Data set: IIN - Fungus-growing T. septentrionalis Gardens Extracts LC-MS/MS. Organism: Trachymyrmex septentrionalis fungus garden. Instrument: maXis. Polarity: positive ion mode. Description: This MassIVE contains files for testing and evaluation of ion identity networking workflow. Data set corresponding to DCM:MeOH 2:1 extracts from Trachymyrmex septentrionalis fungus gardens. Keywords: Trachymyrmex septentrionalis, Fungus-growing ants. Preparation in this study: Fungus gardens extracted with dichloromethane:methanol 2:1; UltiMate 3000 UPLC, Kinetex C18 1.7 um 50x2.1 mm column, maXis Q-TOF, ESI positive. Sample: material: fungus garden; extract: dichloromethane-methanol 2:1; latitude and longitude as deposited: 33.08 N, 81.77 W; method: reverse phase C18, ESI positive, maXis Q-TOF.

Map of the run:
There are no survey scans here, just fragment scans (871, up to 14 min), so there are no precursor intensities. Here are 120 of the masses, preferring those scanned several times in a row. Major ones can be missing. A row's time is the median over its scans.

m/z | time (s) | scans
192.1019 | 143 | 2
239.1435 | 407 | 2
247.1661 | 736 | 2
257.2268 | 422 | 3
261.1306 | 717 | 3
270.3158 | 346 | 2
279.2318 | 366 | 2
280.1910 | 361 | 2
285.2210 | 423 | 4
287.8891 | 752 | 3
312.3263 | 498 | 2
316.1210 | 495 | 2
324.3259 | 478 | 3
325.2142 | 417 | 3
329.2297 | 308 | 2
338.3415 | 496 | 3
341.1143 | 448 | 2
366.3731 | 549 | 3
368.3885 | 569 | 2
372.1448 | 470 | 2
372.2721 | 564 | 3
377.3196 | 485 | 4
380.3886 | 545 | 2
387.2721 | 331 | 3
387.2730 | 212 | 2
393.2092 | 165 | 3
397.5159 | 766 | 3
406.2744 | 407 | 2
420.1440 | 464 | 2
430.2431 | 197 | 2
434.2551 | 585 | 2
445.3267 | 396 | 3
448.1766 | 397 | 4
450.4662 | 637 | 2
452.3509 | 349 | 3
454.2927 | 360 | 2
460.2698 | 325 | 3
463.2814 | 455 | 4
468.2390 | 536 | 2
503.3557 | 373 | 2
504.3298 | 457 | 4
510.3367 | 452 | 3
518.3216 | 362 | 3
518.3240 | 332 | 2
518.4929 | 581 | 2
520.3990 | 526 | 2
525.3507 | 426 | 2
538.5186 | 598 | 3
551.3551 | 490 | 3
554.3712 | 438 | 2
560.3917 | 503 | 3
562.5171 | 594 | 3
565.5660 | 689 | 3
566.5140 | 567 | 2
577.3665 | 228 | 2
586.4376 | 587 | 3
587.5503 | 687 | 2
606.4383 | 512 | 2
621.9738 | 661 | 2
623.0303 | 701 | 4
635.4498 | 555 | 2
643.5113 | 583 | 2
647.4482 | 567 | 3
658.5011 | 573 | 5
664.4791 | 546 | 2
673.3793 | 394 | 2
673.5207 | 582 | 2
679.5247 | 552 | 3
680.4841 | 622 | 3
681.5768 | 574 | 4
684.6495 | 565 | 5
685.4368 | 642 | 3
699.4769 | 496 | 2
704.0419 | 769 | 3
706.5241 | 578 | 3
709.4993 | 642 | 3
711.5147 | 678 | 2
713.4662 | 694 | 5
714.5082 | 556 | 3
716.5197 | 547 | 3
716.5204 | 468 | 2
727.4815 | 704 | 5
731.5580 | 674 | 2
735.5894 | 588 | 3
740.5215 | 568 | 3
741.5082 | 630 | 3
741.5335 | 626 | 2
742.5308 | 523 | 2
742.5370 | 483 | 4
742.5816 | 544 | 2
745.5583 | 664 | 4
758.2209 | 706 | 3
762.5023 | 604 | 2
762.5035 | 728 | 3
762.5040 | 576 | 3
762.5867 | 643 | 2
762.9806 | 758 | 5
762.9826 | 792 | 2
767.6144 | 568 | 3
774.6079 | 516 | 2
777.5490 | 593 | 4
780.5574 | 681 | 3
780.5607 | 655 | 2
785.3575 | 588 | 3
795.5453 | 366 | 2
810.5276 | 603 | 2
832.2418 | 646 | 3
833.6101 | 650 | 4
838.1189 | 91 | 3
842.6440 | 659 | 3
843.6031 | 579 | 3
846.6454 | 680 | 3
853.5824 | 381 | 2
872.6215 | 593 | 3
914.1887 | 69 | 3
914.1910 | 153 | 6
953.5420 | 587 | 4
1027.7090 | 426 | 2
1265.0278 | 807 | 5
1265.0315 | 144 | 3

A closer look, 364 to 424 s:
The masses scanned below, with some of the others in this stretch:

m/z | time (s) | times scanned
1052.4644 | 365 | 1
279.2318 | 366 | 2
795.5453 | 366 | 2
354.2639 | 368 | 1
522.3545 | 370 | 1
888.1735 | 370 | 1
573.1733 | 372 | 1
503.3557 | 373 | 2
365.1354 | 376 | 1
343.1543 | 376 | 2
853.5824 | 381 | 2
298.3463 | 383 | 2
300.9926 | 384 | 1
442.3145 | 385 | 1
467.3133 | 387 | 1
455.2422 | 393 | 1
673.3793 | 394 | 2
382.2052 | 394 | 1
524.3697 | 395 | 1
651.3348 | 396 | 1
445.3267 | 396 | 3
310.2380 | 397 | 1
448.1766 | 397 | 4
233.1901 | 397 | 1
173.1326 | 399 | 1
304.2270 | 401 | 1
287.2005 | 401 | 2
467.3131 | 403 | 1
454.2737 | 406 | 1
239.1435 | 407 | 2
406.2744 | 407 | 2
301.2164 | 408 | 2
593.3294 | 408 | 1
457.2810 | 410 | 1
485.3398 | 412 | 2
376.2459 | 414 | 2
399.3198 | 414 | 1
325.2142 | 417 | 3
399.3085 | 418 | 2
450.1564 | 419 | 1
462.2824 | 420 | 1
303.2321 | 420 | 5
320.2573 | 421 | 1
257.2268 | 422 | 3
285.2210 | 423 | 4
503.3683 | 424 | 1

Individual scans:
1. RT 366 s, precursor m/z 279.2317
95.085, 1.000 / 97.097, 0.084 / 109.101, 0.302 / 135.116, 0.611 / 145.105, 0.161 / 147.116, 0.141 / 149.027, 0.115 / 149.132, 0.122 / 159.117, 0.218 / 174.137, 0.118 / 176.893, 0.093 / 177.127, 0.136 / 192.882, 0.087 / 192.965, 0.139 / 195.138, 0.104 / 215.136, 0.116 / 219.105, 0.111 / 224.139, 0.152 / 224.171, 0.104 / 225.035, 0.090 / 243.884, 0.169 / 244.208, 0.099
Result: Likely formula C18H30O2 ([M+H]+, ion C18H31O2+). (p = 0.84).
Ranked candidates for C18H30O2 [M+H]+:
  CC12CCC3C4CCC(O)CC4CCC3C1CCC2O 48%
  other 52%
Peak assignments:
  95.085 C7H11+
  109.101 C8H13+
  135.116 C10H15+
  147.116 C11H15+
  149.132 C11H17+
  177.127 C12H17O+
  195.138 C12H19O2+ (C6H12 lost)

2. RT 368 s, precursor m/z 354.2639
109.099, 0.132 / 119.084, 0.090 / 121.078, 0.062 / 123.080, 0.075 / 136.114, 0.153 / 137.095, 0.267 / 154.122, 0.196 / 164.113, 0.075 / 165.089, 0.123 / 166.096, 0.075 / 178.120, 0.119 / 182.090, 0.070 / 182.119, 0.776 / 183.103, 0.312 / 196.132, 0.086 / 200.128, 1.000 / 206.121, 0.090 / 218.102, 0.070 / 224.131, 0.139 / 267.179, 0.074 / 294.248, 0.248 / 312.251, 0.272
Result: Ion formula C20H36NO4+; adduct and structure open. (p = 1.00).
Peak assignments:
  123.080 C8H11O+
  137.095 C9H13O+
  154.122 C9H16NO+
  182.119 C10H16NO2+
  183.103 C10H15O3+
  196.132 C11H18NO2+
  200.128 C10H18NO3+
  312.251 C18H34NO3+ (C2H2O lost)

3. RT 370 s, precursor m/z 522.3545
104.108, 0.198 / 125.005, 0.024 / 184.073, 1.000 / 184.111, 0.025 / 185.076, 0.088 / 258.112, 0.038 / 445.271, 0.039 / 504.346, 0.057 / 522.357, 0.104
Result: Fragments are those of a lysophosphatidylcholine. Mass fits LPC 18:1, C26H52NO7P, as [M+H]+.
Peak assignments:
  104.108 C5H14NO+
  184.073 C5H15NO4P+
  504.346 C26H51NO6P+ (H2O lost)
  522.357 C26H53NO7P+ precursor

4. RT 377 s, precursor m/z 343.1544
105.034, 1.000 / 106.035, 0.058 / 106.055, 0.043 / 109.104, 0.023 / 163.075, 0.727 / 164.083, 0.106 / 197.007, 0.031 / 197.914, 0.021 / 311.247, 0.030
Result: [M+H]+ of C20H22O5; best candidate, uncertain: Di(propylene glycol) dibenzoate, CC(COCC(C)OC(=O)c1ccccc1)OC(=O)c1ccccc1. (p = 0.60).
Ranked candidates for C20H22O5 [M+H]+:
  Di(propylene glycol) dibenzoate, CC(COCC(C)OC(=O)c1ccccc1)OC(=O)c1ccccc1 60%
  2-(2-benzoyloxypropoxy)propyl benzoate, CC(COC(=O)c1ccccc1)OCC(C)OC(=O)c1ccccc1 11%
  3-(3-benzoyloxypropoxy)propyl benzoate, O=C(OCCCOCCCOC(=O)c1ccccc1)c1ccccc1 10%
  2-(1-benzoyloxypropan-2-yloxy)propyl benzoate, CC(COC(=O)c1ccccc1)OC(C)COC(=O)c1ccccc1 9%
  other 10%
Peak assignments:
  105.034 C7H5O+
  163.075 C10H11O2+

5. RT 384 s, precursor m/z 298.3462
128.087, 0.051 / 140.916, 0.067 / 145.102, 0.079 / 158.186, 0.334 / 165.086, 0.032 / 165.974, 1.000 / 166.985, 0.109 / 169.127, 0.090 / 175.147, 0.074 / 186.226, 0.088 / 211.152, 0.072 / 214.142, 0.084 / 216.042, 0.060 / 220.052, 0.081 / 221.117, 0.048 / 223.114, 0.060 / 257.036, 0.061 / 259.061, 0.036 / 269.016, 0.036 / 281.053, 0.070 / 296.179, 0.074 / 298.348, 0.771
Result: Ion formula probably C20H44N+. This scan alone may not settle the call. Some main peaks are unassigned, so the spectrum may be mixed.

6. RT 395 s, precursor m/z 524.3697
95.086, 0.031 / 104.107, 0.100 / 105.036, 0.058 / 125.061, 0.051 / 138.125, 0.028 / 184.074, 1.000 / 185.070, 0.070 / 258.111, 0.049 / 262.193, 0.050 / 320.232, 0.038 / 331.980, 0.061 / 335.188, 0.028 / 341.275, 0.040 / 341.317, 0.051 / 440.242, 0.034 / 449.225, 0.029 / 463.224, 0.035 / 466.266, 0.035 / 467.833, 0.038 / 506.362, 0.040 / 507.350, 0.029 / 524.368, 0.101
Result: [M+H]+ of LPC 18:0, C26H54NO7P (rule-based lipid annotation).
Peak assignments:
  104.107 C5H14NO+
  125.061 C7H9O2+
  184.074 C5H15NO4P+
  524.368 C26H55NO7P+ precursor

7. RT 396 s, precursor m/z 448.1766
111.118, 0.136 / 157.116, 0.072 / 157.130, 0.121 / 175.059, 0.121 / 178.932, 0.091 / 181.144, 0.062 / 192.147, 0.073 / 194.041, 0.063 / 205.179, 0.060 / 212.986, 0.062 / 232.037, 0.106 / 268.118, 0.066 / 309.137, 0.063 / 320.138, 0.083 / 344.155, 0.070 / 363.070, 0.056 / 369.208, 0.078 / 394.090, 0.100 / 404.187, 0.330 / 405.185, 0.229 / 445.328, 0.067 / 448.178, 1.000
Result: Losses from the precursor: CO2 to 404.187. By mass alone: 111.118 C8H15+.

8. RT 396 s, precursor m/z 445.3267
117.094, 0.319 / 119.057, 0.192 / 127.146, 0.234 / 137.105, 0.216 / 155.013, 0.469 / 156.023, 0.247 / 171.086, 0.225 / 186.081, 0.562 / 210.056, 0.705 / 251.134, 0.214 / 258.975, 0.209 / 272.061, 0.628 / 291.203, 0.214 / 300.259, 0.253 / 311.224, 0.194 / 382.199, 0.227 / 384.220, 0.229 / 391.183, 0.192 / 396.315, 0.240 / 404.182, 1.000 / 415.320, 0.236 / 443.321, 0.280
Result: By mass alone: 171.086 C6H11N4O2+.

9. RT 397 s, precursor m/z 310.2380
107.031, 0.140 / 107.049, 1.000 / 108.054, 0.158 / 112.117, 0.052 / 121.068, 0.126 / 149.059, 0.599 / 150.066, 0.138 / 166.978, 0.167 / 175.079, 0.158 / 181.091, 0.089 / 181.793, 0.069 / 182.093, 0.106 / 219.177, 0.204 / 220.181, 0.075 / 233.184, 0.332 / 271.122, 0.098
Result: Ion formula probably C18H32NO3+. (p = 0.73).
Peak assignments:
  107.049 C7H7O+
  149.059 C9H9O2+

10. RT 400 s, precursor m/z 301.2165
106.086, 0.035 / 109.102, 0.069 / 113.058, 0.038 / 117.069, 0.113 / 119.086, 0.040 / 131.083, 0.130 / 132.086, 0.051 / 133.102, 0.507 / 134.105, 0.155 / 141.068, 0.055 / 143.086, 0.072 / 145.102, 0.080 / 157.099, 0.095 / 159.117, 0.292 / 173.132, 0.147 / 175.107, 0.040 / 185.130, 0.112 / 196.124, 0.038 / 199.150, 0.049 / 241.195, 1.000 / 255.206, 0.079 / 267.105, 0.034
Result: Ion formula C20H29O2+; adduct and structure open. (p = 1.00).
Peak assignments:
  109.102 C8H13+
  117.069 C9H9+
  119.086 C9H11+
  133.102 C10H13+
  141.068 C11H9+
  143.086 C11H11+
  145.102 C11H13+
  159.117 C12H15+
  173.132 C13H17+
  241.195 C18H25+ (C2H4O2 lost)

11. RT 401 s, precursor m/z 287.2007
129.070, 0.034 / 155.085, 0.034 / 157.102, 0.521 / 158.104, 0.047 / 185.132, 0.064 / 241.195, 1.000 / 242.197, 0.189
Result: Ion formula probably C19H27O2+. (p = 0.61).
Peak assignments:
  157.102 C12H13+
  185.132 C14H17+
  241.195 C18H25+ (CH2O2 lost)

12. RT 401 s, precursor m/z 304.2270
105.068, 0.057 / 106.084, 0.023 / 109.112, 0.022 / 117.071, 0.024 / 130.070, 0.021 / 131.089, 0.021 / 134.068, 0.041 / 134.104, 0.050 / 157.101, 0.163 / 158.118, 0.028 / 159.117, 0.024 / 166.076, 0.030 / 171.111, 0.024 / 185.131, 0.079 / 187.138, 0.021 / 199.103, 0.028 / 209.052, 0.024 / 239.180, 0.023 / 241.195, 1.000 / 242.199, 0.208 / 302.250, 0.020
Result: Ion formula C19H30NO2+; adduct and structure open. (p = 0.94).
Peak assignments:
  157.101 C12H13+
  185.131 C14H17+
  241.195 C18H25+ (CH5NO2 lost)

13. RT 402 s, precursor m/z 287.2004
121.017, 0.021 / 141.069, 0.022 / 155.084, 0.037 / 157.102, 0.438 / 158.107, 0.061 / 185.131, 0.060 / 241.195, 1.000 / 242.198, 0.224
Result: Ion formula probably C19H27O2+. (p = 0.61).
Peak assignments:
  157.102 C12H13+
  185.131 C14H17+
  241.195 C18H25+ (CH2O2 lost)

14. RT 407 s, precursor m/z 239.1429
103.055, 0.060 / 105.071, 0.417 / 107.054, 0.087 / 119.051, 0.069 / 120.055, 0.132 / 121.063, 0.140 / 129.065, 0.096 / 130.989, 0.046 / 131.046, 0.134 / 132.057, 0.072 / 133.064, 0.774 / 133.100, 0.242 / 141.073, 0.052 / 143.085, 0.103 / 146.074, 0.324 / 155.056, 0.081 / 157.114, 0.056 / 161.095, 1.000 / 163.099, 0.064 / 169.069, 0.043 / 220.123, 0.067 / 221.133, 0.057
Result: Likely formula C17H18O ([M+H]+, ion C17H19O+). This scan alone may not settle the call. (p = 0.73).
Peak assignments:
  103.055 C8H7+
  105.071 C8H9+
  133.064 C9H9O+
  133.100 C10H13+
  143.085 C11H11+ (C6H8O lost)
  161.095 C11H13O+ (C6H6 lost)
  221.133 C17H17+ (H2O lost)

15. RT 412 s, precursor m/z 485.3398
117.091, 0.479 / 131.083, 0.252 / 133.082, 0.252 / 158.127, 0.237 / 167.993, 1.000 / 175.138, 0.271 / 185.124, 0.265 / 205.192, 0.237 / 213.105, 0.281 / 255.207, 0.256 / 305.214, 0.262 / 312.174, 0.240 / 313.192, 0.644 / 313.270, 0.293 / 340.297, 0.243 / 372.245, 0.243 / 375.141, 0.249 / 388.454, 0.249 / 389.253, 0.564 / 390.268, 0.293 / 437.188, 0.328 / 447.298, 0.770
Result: By mass alone: 158.127 C7H16N3O+.

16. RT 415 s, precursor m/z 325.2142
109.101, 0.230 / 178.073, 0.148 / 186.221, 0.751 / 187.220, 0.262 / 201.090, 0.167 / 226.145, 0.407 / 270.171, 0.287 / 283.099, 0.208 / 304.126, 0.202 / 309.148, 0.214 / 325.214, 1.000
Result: Ion formula C20H30NaO2+; adduct and structure open. Another ion of the same compound would help confirm this. Some main peaks are unassigned, so the spectrum may be mixed.

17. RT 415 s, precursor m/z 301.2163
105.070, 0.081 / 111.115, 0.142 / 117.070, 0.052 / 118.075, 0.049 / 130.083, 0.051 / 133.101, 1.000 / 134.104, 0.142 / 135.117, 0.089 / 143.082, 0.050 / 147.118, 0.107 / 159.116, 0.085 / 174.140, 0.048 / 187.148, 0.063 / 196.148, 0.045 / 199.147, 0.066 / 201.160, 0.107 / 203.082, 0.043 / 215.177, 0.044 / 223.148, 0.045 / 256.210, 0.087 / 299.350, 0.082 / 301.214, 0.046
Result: Ion formula C20H29O2+; adduct and structure open. (p = 0.97).
Peak assignments:
  105.070 C8H9+
  117.070 C9H9+
  133.101 C10H13+
  135.117 C10H15+
  159.116 C12H15+
  187.148 C14H19+
  199.147 C15H19+
  223.148 C17H19+
  301.214 C20H29O2+ precursor

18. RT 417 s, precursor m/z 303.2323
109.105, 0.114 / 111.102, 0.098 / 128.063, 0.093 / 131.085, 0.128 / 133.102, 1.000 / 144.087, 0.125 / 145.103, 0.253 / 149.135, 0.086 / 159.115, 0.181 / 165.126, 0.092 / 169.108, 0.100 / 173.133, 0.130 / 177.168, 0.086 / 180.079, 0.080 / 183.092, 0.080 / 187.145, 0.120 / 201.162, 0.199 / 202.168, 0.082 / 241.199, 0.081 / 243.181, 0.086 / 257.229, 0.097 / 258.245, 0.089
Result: Ion formula C20H31O2+; adduct and structure open. (p = 0.99).
Peak assignments:
  131.085 C10H11+
  133.102 C10H13+
  165.126 C11H17O+
  173.133 C13H17+
  201.162 C15H21+

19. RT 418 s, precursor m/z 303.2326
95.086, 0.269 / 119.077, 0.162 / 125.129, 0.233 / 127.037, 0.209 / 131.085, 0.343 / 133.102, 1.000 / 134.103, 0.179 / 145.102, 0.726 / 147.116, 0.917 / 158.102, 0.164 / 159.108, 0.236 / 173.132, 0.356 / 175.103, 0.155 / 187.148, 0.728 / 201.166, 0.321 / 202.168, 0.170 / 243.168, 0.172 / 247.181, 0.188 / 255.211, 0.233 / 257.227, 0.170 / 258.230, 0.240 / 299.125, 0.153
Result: Ion formula C20H31O2+; adduct and structure open. (p = 0.99).
Peak assignments:
  95.086 C7H11+
  131.085 C10H11+
  133.102 C10H13+
  145.102 C11H13+
  147.116 C11H15+
  173.132 C13H17+
  187.148 C14H19+
  255.211 C19H27+ (CH4O2 lost)
  257.227 C19H29+ (CH2O2 lost)

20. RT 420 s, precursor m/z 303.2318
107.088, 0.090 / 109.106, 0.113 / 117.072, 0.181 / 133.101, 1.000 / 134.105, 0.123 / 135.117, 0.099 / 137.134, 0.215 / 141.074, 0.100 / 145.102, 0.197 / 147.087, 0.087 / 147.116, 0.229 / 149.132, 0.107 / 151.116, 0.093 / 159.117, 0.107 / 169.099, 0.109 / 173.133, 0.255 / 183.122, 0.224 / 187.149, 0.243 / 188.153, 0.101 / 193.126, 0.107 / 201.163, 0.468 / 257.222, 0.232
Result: Ion formula C20H31O2+; adduct and structure open. (p = 1.00).
Peak assignments:
  133.101 C10H13+
  135.117 C10H15+
  145.102 C11H13+
  147.116 C11H15+
  149.132 C11H17+
  159.117 C12H15+
  173.133 C13H17+
  187.149 C14H19+
  201.163 C15H21+

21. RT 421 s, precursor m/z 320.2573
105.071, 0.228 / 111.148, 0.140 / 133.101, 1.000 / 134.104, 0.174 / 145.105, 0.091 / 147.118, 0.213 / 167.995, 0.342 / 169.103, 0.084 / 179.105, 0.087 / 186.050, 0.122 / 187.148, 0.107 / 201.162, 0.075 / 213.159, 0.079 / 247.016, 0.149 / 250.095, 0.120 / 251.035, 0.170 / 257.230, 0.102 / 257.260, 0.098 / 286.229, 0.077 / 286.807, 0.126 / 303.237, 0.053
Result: Ion formula C20H34NO2+; adduct and structure open. (p = 0.99).
Peak assignments:
  105.071 C8H9+
  133.101 C10H13+
  147.118 C11H15+
  179.105 C11H15O2+
  187.148 C14H19+

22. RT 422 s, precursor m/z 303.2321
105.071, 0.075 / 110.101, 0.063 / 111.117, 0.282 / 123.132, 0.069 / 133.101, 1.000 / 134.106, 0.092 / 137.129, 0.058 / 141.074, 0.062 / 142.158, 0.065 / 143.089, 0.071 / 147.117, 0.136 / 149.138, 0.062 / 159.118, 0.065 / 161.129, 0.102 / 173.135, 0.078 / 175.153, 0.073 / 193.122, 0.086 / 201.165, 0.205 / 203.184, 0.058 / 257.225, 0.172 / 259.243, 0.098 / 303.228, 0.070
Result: Ion formula C20H31O2+; adduct and structure open. (p = 1.00).
Peak assignments:
  105.071 C8H9+
  111.117 C8H15+
  133.101 C10H13+
  147.117 C11H15+
  193.122 C12H17O2+
  201.165 C15H21+
  257.225 C19H29+ (CH2O2 lost)
  259.243 C19H31+ (CO2 lost)
  303.228 C20H31O2+ precursor

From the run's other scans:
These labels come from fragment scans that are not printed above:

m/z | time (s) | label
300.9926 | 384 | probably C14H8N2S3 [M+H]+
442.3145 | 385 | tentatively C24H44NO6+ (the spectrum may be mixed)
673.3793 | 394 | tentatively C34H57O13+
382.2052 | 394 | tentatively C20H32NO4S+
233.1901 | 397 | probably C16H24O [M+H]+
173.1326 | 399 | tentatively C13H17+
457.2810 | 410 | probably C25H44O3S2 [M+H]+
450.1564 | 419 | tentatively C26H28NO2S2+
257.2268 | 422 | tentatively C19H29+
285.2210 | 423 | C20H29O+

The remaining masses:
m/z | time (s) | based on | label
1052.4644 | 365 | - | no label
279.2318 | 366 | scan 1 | probably C18H30O2 [M+H]+
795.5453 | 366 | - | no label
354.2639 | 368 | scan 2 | C20H36NO4+
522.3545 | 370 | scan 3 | LPC 18:1, C26H52NO7P [M+H]+
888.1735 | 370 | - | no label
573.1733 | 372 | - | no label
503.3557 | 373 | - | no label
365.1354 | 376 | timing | probably [M+Na]+ of the molecule that gives 343.1543 (tentatively Di(propylene glycol) dibenzoate), usually a lab contaminant
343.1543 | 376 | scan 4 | tentatively Di(propylene glycol) dibenzoate, C20H22O5 [M+H]+, usually a lab contaminant
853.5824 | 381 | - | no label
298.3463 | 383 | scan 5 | tentatively C20H44N+ (the spectrum may be mixed)
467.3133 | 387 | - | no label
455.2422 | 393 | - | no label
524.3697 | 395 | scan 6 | LPC 18:0, C26H54NO7P [M+H]+
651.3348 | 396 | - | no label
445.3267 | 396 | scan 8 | no label
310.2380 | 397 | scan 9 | tentatively C18H32NO3+
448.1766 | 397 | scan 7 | no label
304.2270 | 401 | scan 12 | C19H30NO2+
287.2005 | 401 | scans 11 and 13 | tentatively C19H27O2+
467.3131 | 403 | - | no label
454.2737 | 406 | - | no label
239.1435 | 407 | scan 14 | probably C17H18O [M+H]+
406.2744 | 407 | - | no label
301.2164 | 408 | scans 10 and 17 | C20H29O2+
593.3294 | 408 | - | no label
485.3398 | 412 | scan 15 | no label
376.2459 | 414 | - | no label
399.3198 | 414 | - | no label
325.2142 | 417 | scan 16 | probably C20H30NaO2+ (the spectrum may be mixed)
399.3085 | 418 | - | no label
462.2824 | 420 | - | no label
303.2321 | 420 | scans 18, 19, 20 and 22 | C20H31O2+
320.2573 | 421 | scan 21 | C20H34NO2+
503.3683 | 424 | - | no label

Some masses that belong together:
- At 376 s, 2 masses probably come from one molecule, tentatively Di(propylene glycol) dibenzoate (C20H22O5), usually a lab contaminant: 343.1543 [M+H]+ and 365.1354 [M+Na]+.